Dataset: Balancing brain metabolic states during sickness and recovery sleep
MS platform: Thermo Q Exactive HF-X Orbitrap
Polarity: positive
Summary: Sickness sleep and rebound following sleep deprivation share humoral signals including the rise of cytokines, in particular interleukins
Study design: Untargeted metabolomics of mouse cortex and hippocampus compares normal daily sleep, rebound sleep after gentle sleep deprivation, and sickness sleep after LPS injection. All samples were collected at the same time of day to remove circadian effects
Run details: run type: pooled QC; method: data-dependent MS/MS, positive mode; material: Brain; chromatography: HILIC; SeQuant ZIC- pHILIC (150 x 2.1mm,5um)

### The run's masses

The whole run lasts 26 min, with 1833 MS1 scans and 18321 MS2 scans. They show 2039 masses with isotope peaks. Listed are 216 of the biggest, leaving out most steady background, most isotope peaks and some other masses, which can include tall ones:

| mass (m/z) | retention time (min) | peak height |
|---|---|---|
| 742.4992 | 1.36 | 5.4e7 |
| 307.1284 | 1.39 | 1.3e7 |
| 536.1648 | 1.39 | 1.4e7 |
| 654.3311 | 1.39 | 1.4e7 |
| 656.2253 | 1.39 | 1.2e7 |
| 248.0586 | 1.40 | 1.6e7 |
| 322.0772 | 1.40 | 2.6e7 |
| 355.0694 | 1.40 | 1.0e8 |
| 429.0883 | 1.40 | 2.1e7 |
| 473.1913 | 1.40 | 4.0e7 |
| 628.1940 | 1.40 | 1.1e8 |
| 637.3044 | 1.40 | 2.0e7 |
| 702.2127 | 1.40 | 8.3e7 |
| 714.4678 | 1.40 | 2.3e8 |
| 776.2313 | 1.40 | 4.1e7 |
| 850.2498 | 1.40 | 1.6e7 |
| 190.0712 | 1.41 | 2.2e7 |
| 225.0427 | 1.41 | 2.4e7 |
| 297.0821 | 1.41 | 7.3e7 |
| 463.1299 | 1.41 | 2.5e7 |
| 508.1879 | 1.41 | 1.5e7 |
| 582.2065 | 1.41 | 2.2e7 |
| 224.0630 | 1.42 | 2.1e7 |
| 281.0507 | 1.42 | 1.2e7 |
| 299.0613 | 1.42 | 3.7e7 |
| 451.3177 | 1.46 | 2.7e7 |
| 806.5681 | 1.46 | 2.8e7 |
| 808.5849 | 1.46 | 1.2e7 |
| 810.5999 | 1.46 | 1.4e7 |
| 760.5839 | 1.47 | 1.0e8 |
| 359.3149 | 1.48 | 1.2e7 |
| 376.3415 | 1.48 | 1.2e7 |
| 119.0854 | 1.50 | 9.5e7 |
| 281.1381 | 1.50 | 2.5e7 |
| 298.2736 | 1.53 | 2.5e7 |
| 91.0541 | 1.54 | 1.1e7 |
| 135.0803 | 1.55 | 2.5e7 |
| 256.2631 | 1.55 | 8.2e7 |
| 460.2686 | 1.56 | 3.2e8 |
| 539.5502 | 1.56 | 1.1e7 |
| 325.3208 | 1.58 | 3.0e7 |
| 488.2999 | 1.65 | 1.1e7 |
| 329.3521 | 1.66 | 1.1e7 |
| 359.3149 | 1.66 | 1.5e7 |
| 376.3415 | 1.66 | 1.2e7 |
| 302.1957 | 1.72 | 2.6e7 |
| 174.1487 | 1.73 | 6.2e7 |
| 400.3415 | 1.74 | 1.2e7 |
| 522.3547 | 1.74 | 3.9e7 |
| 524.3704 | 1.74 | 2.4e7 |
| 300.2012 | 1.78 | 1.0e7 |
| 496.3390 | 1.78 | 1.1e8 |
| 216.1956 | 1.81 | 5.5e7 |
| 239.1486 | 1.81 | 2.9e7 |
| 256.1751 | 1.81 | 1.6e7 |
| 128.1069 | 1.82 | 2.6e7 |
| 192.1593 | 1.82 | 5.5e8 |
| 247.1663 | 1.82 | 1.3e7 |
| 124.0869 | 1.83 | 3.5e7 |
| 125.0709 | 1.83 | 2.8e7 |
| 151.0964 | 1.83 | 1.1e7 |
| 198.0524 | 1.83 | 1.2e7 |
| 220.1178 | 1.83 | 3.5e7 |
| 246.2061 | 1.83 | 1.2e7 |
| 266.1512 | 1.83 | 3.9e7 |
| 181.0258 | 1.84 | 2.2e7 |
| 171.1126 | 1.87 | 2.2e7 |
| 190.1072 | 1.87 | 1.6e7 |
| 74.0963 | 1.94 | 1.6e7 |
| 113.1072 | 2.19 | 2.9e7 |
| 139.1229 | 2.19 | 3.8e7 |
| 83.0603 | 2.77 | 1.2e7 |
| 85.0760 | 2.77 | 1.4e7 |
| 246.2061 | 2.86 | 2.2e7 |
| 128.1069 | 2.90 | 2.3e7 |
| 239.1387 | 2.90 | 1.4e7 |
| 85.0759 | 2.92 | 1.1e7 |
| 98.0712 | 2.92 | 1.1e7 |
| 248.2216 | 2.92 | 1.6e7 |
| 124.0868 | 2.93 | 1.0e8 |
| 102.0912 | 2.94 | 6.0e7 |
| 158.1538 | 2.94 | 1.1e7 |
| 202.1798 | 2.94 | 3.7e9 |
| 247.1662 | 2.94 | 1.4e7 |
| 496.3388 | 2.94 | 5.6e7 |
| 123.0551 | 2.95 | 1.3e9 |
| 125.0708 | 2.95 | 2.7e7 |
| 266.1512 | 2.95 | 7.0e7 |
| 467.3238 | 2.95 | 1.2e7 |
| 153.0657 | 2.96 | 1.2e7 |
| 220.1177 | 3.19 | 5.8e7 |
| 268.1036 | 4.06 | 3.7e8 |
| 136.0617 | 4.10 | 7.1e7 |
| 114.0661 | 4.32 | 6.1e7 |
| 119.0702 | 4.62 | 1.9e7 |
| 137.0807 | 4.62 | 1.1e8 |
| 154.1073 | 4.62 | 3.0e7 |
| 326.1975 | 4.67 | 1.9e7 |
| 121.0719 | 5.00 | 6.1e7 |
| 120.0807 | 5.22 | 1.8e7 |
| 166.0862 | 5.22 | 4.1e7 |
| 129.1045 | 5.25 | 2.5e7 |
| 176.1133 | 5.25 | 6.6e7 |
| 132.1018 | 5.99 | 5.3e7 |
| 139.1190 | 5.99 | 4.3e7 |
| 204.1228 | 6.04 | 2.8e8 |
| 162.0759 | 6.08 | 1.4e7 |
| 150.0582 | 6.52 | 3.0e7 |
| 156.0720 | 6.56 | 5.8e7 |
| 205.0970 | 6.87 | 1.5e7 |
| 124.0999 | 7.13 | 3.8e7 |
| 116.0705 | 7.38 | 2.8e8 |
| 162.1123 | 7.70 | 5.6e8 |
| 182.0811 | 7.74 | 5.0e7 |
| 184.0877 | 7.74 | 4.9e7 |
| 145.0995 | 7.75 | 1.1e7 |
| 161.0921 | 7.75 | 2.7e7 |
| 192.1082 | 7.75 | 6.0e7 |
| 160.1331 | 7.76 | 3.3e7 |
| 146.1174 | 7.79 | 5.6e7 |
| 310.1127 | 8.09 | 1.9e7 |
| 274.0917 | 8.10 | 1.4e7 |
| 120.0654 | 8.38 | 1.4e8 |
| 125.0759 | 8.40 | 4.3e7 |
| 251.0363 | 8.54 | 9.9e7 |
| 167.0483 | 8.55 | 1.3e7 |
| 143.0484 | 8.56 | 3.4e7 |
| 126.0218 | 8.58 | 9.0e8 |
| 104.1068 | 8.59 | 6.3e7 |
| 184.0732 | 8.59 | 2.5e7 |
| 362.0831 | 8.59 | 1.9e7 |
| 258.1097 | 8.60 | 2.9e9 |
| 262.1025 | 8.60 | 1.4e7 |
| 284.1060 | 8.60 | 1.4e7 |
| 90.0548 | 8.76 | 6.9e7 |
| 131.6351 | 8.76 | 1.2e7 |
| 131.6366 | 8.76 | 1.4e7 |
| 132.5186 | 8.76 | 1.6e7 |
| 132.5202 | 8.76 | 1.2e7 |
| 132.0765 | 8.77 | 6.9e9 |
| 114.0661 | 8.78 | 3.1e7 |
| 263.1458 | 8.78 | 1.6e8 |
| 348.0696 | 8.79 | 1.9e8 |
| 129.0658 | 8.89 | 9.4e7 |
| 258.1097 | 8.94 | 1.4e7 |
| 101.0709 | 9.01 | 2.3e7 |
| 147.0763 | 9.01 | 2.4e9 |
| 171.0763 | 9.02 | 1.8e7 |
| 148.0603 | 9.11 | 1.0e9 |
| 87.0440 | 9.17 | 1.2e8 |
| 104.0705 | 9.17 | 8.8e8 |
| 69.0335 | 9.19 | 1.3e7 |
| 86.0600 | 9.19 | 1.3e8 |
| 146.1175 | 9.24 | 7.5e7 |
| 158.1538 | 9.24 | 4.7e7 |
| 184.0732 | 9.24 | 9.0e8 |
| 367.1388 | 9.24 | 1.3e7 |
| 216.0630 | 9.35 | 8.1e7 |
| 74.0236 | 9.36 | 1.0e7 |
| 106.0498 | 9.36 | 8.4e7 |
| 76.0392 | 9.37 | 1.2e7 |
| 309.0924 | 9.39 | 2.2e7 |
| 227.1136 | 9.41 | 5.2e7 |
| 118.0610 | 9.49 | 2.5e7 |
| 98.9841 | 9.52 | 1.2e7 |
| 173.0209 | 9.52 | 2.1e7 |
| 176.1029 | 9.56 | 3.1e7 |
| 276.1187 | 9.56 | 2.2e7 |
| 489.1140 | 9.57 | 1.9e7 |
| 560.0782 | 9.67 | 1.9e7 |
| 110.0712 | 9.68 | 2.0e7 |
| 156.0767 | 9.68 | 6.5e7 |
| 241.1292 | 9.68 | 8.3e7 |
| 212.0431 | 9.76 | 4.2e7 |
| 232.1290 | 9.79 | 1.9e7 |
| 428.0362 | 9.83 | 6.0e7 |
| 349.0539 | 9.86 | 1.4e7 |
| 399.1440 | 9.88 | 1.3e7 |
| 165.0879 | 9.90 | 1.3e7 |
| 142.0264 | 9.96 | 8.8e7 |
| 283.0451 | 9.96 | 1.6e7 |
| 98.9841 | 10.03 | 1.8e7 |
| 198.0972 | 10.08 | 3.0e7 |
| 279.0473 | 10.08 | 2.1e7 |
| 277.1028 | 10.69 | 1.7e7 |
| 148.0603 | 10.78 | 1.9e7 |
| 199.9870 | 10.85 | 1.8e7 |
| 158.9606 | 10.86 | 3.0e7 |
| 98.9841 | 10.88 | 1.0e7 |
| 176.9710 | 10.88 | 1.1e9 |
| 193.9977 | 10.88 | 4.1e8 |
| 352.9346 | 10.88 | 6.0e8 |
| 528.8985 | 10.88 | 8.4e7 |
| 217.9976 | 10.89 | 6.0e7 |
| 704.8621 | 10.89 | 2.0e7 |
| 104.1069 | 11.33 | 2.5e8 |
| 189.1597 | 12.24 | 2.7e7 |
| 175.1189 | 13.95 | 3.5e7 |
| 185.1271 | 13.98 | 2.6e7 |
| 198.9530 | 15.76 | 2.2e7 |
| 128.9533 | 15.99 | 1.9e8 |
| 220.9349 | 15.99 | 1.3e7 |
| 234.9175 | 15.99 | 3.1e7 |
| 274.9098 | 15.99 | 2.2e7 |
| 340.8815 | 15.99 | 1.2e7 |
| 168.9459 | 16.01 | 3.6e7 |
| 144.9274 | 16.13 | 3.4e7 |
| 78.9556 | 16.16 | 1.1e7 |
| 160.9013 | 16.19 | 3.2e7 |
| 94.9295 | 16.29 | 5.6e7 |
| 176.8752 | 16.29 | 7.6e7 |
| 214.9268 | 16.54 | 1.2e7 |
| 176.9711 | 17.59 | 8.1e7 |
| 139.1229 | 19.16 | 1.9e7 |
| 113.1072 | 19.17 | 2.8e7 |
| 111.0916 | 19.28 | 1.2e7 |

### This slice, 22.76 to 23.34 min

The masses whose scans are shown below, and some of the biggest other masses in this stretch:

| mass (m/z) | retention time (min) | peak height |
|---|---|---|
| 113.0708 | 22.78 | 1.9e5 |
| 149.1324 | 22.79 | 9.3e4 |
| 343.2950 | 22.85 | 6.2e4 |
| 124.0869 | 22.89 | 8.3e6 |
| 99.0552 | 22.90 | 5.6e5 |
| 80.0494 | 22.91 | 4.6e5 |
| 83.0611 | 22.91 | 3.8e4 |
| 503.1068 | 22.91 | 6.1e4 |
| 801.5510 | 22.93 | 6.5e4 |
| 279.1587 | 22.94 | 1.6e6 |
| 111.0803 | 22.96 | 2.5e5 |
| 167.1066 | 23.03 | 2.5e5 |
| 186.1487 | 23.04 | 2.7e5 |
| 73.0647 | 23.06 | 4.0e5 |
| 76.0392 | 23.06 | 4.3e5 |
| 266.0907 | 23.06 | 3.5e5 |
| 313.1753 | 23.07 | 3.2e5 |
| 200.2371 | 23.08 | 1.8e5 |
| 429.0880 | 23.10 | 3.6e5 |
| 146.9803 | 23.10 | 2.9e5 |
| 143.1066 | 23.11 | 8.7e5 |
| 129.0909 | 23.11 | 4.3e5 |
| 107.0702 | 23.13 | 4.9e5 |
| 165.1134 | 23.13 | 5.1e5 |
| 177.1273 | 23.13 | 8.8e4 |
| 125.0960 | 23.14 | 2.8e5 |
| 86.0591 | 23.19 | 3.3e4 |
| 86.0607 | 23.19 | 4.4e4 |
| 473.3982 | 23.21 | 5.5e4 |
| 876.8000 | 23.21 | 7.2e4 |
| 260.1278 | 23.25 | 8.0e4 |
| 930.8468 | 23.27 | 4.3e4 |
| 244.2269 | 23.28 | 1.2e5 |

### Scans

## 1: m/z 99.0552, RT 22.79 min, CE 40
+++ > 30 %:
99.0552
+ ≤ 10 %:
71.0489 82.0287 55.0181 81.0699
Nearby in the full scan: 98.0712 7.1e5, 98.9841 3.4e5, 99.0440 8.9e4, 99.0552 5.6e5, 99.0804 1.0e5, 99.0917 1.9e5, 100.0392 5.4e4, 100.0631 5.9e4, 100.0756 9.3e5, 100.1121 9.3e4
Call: Composition C4H7N2O+; not identified further. The spectrum may be mixed.

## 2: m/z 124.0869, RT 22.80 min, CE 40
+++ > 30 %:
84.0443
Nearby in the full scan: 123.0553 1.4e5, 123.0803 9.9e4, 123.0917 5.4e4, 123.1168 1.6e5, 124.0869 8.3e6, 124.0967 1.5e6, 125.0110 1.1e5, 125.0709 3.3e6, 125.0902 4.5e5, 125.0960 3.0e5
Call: Ion formula probably C6H10N3+. Much of the strong signal is not assigned to this ion.

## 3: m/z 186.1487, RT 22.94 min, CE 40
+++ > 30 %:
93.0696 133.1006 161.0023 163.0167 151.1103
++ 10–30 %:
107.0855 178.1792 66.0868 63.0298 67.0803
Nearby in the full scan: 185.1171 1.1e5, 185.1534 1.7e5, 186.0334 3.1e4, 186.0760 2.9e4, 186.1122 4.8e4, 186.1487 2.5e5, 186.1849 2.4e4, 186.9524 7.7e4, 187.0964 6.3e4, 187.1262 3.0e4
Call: Composition C10H20NO2+; not identified further. Another ion of the same compound would help confirm this.

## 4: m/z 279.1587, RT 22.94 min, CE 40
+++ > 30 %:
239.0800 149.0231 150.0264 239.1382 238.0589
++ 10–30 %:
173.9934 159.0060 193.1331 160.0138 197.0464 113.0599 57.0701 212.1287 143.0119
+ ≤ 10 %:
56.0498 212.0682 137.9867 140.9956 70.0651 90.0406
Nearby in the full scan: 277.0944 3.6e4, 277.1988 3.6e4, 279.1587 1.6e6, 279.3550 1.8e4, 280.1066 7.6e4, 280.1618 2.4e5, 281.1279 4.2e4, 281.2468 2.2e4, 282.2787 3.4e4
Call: Ion formula probably C16H23O4+. Much of the strong signal is not assigned to this ion.

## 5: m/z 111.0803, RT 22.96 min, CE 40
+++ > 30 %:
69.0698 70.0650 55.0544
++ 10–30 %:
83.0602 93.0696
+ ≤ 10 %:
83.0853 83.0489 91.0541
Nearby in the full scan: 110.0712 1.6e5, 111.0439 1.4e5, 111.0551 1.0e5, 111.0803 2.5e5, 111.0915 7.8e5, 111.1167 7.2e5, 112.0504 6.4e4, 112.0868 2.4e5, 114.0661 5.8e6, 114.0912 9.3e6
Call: Neutral losses: C2H2O to 69.0698. Small ions: 93.0696 C7H9+, 83.0853 C6H11+, 83.0602 C4H7N2+, 83.0489 C5H7O+, 70.0650 C4H8N+, 69.0698 C5H9+, 55.0544 C4H7+. Commonly read as 70.0650 (proline immonium), though other structures fit. No formula scored well. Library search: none. The spectrum may be mixed.

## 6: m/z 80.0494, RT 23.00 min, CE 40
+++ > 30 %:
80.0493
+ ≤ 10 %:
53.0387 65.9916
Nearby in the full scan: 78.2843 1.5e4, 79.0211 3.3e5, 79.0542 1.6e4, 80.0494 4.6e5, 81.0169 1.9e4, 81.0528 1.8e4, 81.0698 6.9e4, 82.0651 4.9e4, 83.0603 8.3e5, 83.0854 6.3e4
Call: Composition C5H6N+; not identified further. This scan alone may not settle the call. Confidence 0.98.
Fragment ions:
  m/z 53.0387 C4H5+
  m/z 80.0493 C5H6N+ precursor

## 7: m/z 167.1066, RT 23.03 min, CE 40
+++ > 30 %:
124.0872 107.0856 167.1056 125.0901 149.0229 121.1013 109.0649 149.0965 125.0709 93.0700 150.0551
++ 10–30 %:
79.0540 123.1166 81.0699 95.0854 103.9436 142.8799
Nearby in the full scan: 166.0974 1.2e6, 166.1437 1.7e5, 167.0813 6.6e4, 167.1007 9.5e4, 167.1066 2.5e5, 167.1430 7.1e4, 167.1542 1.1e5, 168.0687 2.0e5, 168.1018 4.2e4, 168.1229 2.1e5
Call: Composition C10H15O2+; not identified further. Confidence 0.99.
Fragment ions:
  m/z 79.0540 C6H7+
  m/z 81.0699 C6H9+
  m/z 93.0700 C7H9+
  m/z 95.0854 C7H11+
  m/z 107.0856 C8H11+
  m/z 109.0649 C7H9O+
  m/z 121.1013 C9H13+
  m/z 123.1166 C9H15+
  m/z 149.0965 C10H13O+
  m/z 167.1056 C10H15O2+ precursor

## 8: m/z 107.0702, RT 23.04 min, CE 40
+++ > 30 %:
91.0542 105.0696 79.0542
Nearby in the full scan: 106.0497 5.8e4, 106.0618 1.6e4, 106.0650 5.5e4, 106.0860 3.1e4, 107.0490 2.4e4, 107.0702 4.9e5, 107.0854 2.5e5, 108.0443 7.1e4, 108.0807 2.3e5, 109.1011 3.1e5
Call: Likely formula C4H10O3 ([M+H]+, ion C4H11O3+). Much of the strong signal is not assigned to this ion.

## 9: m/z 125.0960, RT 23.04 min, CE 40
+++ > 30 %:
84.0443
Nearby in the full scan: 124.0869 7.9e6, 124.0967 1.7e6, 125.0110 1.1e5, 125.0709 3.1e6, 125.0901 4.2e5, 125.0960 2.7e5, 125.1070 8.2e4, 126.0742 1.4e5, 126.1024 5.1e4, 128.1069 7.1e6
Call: Ion formula probably C8H13O+. The spectrum may be mixed.

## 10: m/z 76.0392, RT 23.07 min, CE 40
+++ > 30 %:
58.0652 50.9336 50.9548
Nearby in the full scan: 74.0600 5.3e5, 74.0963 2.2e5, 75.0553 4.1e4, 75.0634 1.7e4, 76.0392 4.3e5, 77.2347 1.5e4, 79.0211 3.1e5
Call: Composition C2H6NO2+; not identified further. Much of the strong signal is not assigned to this ion.

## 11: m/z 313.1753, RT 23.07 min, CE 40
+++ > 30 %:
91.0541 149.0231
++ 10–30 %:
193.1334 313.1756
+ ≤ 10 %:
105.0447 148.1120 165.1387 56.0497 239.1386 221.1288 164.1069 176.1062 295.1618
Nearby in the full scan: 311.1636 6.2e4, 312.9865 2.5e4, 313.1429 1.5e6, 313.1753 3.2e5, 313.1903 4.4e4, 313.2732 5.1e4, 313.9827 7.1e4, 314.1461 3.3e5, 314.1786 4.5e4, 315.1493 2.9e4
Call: Formula candidates: C15H25N2O5+, score 0.95. Top candidate: [M+H]+ of C15H24N2O5. Assuming C15H25N2O5+: fragment formulas: 193.1334 C11H17N2O+, 149.0231 C8H5O3+, 105.0447 C6H5N2+, 91.0541 C7H7+. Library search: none. The spectrum may be mixed.

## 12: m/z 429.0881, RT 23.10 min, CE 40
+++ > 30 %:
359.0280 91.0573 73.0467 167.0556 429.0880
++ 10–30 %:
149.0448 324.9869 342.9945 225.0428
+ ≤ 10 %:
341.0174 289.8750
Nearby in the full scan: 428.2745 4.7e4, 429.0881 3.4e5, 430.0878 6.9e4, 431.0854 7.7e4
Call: Reads as siloxane background ion. Confidence 0.95.

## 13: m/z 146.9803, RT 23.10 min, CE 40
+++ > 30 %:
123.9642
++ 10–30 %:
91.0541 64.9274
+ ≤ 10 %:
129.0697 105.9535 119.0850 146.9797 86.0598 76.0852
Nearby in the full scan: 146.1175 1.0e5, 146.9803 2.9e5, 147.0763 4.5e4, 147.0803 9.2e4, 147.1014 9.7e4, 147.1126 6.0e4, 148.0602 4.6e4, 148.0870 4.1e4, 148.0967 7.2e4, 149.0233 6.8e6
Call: No formula scored well. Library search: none. The spectrum may be mixed.

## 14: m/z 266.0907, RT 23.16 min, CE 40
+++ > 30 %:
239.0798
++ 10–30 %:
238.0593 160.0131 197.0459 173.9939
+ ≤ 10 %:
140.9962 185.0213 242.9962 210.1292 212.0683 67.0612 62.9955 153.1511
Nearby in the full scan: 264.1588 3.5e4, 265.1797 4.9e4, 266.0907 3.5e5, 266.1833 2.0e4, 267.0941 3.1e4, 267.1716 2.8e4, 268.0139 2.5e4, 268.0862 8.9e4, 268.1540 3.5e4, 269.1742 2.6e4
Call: Neutral losses: HCN to 239.0798, C2H4 to 238.0593. No formula scored well. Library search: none.

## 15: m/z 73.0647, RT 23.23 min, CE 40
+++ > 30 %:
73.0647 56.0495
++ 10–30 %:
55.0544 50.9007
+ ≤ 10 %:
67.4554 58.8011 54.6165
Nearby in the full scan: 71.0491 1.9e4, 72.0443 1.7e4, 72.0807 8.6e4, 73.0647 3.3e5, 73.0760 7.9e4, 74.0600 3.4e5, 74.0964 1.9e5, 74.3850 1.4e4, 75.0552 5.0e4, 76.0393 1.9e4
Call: Composition C4H9O+; not identified further. This scan alone may not settle the call.

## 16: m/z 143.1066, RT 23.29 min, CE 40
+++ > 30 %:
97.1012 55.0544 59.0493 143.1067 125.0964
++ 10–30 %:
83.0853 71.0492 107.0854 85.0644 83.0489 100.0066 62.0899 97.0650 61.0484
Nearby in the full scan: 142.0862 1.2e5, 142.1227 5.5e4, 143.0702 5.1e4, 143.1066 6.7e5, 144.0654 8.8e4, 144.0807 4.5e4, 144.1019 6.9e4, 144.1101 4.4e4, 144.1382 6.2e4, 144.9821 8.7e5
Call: Likely formula C8H14O2 ([M+H]+, ion C8H15O2+). Confidence 0.71.
Fragment ions:
  m/z 55.0544 C4H7+
  m/z 59.0493 C3H7O+
  m/z 71.0492 C4H7O+
  m/z 83.0489 C5H7O+
  m/z 83.0853 C6H11+
  m/z 85.0644 C5H9O+
  m/z 97.0650 C6H9O+
  m/z 97.1012 C7H13+
  m/z 107.0854 C8H11+
  m/z 125.0964 C8H13O+
  m/z 143.1067 C8H15O2+ precursor

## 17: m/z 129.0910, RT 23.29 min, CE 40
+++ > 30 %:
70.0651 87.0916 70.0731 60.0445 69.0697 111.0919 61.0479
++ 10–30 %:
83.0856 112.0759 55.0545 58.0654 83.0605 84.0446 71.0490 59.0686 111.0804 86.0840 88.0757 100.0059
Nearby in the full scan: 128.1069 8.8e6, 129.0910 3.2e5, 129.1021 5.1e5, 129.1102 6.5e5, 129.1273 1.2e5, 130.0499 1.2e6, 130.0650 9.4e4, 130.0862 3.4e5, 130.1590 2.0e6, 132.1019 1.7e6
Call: Neutral losses: C2H4O2 to 69.0697. Small ions: 111.0804 C7H11O+, 88.0757 C4H10NO+, 87.0916 C4H11N2+, 84.0446 C4H6NO+, 83.0856 C6H11+, 83.0605 C4H7N2+, 71.0490 C4H7O+, 70.0651 C4H8N+, 69.0697 C5H9+, 60.0445 C2H6NO+, 58.0654 C3H8N+, 55.0545 C4H7+. Commonly read as 84.0446 (glutamate or glutamine fragment), 70.0651 (proline immonium), though other structures fit. No formula scored well. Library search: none. The spectrum may be mixed.

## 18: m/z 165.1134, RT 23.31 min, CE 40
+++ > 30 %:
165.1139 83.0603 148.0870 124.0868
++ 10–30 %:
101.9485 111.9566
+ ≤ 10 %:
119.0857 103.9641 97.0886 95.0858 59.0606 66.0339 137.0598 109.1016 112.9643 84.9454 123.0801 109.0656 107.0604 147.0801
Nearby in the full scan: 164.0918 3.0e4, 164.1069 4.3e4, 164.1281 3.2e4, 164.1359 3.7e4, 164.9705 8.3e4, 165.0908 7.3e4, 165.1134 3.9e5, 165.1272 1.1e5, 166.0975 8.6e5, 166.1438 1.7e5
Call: Composition C8H13N4+; not identified further. Confidence 1.00.
Fragment ions:
  m/z 59.0606 C2H7N2+
  m/z 66.0339 C4H4N+
  m/z 83.0603 C4H7N2+
  m/z 107.0604 C6H7N2+
  m/z 124.0868 C6H10N3+
  m/z 148.0870 C8H10N3+
  m/z 165.1139 C8H13N4+ precursor

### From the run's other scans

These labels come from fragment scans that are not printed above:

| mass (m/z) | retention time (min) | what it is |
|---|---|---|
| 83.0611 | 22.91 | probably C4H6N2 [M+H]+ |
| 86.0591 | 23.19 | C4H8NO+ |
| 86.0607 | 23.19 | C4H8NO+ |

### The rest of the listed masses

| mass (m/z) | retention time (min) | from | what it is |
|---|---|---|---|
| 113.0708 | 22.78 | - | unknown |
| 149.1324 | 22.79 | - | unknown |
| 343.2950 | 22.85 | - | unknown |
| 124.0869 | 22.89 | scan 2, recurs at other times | tentatively C6H10N3+ (the spectrum may be mixed) (perhaps background, or a peak's tail) |
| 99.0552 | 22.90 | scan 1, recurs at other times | probably C4H7N2O+ (the spectrum may be mixed) (perhaps background, or a peak's tail) |
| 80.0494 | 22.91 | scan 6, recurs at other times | probably C5H6N+ (perhaps background, or a peak's tail) |
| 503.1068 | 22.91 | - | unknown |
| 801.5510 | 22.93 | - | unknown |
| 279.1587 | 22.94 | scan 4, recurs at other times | tentatively C16H23O4+ (the spectrum may be mixed) (perhaps background, or a peak's tail) |
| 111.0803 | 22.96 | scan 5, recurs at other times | unknown (perhaps background, or a peak's tail) |
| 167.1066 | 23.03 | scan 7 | C10H15O2+ |
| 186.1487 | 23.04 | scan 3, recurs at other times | probably C10H20NO2+ (perhaps background, or a peak's tail) |
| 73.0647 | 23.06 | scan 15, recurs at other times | probably C4H9O+ (perhaps background, or a peak's tail) |
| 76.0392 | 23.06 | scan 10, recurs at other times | probably C2H6NO2+ (the spectrum may be mixed) (perhaps background, or a peak's tail) |
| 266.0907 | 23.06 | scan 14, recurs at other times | unknown (perhaps background, or a peak's tail) |
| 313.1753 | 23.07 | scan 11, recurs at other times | unknown (perhaps background, or a peak's tail) |
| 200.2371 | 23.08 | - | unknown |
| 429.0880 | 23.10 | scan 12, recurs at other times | probably a siloxane background ion (perhaps background, or a peak's tail) |
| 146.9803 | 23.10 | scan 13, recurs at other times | unknown (perhaps background, or a peak's tail) |
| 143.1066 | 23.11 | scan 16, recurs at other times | probably C8H14O2 [M+H]+ (perhaps background, or a peak's tail) |
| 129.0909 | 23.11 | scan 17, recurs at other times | unknown (perhaps background, or a peak's tail) |
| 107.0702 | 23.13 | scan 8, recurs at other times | probably C4H10O3 [M+H]+ (the spectrum may be mixed) (perhaps background, or a peak's tail) |
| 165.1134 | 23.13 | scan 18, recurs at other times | C8H13N4+ (perhaps background, or a peak's tail) |
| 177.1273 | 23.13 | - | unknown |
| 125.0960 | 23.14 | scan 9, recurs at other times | tentatively C8H13O+ (the spectrum may be mixed) (perhaps background, or a peak's tail) |
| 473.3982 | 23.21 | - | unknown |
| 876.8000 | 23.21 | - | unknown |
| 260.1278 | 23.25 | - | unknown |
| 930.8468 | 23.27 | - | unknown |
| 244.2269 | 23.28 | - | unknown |